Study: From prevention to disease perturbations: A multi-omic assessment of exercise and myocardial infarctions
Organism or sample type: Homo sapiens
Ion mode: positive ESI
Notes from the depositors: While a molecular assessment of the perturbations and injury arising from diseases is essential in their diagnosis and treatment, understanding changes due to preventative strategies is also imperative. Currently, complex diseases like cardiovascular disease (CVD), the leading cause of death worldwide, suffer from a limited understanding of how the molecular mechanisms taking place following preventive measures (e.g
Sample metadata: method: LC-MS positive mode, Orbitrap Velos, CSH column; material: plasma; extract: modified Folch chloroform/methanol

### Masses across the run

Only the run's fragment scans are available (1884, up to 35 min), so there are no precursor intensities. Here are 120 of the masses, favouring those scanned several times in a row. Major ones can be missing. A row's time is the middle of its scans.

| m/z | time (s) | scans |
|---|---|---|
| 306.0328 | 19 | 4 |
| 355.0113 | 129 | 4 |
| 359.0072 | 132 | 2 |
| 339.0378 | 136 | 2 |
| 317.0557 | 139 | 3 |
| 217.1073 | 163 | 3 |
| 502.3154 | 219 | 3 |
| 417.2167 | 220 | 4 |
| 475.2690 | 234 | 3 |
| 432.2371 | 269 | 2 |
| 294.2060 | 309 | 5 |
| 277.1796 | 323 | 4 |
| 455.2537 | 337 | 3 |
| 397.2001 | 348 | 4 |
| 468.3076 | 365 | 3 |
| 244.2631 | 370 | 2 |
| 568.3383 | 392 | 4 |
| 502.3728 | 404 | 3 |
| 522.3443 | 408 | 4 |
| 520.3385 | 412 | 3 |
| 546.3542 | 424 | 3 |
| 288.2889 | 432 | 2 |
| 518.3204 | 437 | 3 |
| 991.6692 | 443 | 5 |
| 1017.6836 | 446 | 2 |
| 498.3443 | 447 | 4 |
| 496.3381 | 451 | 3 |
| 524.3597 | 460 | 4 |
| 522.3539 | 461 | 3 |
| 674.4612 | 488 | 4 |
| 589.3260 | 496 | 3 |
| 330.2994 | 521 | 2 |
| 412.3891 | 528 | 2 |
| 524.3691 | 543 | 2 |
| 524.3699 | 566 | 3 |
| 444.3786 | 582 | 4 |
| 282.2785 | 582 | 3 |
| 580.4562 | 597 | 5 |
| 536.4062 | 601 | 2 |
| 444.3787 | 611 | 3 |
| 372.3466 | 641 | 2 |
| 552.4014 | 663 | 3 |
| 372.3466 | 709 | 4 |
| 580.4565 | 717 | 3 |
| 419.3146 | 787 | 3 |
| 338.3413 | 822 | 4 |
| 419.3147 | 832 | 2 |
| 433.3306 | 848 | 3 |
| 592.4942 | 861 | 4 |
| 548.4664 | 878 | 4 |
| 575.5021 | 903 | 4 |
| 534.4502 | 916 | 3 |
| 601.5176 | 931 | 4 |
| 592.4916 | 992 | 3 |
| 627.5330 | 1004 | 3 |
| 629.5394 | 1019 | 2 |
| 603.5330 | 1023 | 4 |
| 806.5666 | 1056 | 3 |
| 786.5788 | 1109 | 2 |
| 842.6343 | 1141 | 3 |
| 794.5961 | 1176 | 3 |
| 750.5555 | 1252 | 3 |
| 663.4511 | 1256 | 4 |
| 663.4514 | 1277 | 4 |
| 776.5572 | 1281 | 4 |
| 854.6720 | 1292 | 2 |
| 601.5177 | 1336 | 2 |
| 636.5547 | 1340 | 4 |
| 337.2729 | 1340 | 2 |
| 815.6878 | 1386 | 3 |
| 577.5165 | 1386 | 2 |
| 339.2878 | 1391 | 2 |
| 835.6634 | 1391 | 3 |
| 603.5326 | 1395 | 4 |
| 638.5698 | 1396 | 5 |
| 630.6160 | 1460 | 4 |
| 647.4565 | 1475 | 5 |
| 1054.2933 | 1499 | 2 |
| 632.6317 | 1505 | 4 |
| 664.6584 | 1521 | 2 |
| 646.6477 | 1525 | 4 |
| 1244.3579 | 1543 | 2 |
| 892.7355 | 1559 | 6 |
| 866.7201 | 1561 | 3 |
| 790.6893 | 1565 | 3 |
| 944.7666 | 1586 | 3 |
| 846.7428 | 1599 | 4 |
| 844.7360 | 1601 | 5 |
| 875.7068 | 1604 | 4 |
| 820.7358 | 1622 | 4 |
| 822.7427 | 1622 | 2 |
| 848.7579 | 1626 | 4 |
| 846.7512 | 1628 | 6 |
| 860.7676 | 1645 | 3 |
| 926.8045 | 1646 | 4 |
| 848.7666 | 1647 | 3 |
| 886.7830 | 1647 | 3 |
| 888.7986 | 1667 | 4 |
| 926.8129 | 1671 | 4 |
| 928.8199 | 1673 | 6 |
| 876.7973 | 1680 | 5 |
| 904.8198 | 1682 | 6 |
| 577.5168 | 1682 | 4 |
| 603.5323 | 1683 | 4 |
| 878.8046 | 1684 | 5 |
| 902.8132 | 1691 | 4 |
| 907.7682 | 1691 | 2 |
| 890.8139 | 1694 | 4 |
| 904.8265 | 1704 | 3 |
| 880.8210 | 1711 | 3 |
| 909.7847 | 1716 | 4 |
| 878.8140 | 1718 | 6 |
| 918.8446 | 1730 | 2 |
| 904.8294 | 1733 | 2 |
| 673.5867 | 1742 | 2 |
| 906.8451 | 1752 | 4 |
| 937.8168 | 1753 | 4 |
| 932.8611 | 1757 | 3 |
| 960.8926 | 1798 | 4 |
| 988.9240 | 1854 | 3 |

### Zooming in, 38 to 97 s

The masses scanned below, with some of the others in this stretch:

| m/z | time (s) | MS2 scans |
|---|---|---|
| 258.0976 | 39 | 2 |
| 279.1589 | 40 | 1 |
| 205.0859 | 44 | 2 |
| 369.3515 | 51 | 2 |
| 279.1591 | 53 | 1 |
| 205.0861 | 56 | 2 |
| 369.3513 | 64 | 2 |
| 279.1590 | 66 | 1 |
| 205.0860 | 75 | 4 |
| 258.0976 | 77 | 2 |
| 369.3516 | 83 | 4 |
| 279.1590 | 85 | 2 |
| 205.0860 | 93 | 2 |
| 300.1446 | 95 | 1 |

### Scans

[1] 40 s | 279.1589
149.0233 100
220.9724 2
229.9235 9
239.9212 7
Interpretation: C16H23O4+; most likely C16H22O4 as [M+H]+. No structure assigned. Estimated probability 0.92.
Fragment ions: 149.0233 C8H5O3+ loss of C8H18O

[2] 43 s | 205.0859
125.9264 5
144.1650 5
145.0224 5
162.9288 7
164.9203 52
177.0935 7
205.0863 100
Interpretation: Tentative composition C12H13O3+. A better scan would help confirm this.

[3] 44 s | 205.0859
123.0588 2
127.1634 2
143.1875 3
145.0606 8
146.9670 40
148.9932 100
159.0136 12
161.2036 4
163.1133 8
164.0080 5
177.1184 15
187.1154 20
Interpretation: Tentative composition C12H13O3+. A better scan would help confirm this. Much of the strong signal is not assigned to this ion.

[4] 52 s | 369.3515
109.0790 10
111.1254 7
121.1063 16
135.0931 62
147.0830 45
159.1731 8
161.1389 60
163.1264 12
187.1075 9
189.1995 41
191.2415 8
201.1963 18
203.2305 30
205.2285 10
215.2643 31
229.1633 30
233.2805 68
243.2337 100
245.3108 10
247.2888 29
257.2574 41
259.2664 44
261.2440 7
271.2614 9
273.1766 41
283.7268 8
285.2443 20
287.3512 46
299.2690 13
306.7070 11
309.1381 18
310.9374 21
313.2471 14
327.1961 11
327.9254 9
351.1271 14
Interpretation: The ion is C27H45+. A better scan would help confirm this. Much of the strong signal is not assigned to this ion.

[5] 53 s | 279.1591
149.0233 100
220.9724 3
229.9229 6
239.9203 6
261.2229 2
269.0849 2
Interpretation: C16H23O4+; most likely C16H22O4 as [M+H]+. No structure assigned. Estimated probability 0.92. Class: Benzene and substituted derivatives.
Fragment ions: 149.0233 C8H5O3+ loss of C8H18O

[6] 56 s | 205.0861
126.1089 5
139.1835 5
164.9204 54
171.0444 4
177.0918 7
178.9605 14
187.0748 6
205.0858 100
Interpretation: Reads as inorganic or metal-containing ion. Estimated probability 0.80.

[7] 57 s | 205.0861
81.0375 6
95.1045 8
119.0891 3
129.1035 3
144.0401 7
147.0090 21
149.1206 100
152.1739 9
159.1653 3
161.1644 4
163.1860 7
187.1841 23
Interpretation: Tentative composition C12H13O3+. A better scan would help confirm this. Much of the strong signal is not assigned to this ion.

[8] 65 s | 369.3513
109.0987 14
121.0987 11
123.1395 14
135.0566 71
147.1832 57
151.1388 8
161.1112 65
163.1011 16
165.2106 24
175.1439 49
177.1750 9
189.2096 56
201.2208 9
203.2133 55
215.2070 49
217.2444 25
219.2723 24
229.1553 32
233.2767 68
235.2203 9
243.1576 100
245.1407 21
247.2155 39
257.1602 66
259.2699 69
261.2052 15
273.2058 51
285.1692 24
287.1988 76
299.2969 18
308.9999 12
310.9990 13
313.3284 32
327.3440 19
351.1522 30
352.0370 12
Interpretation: The ion is C27H45+. A better scan would help confirm this. Much of the strong signal is not assigned to this ion.

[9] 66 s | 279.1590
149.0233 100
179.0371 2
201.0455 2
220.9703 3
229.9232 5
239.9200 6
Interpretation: C16H23O4+; most likely C16H22O4 as [M+H]+. No structure assigned. A better scan would help confirm this. Estimated probability 0.90.
Fragment ions: 149.0233 C8H5O3+ loss of C8H18O
Structure candidates for C16H22O4 [M+H]+, most likely first: Dibutyl phthalate, CCCCOC(=O)c1ccccc1C(=O)OCCCC (29%); Diisobutyl phthalate, CC(C)COC(=O)c1ccccc1C(=O)OCC(C)C (9%); MEHP, CCCCC(CC)COC(=O)c1ccccc1C(=O)O (6%); Octyl hydrogen phthalate, CCCCCCCCOC(=O)c1ccccc1C(=O)O (4%); none of these (52%)

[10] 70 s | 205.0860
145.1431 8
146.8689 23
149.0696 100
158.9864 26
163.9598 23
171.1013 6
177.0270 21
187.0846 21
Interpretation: Tentative composition C12H13O3+. A better scan would help confirm this. Much of the strong signal is not assigned to this ion.

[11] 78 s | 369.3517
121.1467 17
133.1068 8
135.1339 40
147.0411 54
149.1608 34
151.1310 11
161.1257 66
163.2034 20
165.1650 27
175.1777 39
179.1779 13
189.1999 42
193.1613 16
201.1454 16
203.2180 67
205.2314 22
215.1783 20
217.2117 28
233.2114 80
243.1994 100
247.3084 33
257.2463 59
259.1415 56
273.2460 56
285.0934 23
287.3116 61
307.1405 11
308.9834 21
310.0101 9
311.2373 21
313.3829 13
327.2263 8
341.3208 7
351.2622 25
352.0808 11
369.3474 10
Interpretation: Tentative composition C27H45+. A better scan would help confirm this. Much of the strong signal is not assigned to this ion.

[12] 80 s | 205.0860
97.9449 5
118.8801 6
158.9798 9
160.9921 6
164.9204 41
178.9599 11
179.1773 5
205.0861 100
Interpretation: Tentative composition C12H13O3+. A better scan would help confirm this.

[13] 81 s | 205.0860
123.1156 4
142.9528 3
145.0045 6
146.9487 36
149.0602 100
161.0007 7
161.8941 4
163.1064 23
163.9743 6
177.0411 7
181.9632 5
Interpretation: Tentative composition C12H13O3+. A better scan would help confirm this. Estimated probability 0.79.
Fragment ions: 149.0602 C9H9O2+ loss of C3H4O

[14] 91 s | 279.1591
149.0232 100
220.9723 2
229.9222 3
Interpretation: C16H23O4+; most likely C16H22O4 as [M+H]+. No structure assigned. Estimated probability 0.92. Class: Benzene and substituted derivatives.
Fragment ions: 149.0232 C8H5O3+ loss of C8H18O

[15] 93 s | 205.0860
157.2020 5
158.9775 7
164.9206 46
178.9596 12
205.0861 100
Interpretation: Tentative composition C12H13O3+. A better scan would help confirm this.

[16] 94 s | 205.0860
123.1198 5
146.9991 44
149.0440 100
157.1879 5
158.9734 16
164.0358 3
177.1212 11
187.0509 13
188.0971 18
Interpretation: Tentative composition C12H13O3+. A better scan would help confirm this. Much of the strong signal is not assigned to this ion.

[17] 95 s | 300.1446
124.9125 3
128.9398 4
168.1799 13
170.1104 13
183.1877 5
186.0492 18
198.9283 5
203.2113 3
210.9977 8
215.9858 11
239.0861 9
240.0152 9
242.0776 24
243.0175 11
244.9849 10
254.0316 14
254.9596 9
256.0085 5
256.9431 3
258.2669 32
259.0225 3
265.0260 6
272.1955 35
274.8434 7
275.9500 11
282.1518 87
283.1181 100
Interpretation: Tentative composition C15H18N5O2+.

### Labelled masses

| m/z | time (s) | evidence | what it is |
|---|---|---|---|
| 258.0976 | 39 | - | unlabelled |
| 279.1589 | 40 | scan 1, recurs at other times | probably C16H22O4 [M+H]+ (perhaps background, or a peak's tail) |
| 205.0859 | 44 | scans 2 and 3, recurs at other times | tentatively C12H13O3+ (perhaps background, or a peak's tail) |
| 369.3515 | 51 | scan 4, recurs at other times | probably C27H45+ (the spectrum may be mixed) (perhaps background, or a peak's tail) |
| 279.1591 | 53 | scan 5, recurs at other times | probably C16H22O4 [M+H]+ (perhaps background, or a peak's tail) |
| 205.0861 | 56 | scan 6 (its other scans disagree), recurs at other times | probably an inorganic or metal-containing ion (perhaps background, or a peak's tail) |
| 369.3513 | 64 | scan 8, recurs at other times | probably C27H45+ (the spectrum may be mixed) (perhaps background, or a peak's tail) |
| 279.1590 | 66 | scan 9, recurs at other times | probably C16H22O4 [M+H]+ (perhaps background, or a peak's tail) |
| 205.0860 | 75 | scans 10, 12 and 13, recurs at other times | tentatively C12H13O3+ (the spectrum may be mixed) (perhaps background, or a peak's tail) |
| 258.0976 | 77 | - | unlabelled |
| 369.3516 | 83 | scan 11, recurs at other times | tentatively C27H45+ (the spectrum may be mixed) (perhaps background, or a peak's tail) |
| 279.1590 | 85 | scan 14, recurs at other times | probably C16H22O4 [M+H]+ (perhaps background, or a peak's tail) |
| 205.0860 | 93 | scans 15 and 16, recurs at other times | tentatively C12H13O3+ (perhaps background, or a peak's tail) |
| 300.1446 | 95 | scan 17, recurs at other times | tentatively C15H18N5O2+ (perhaps background, or a peak's tail) |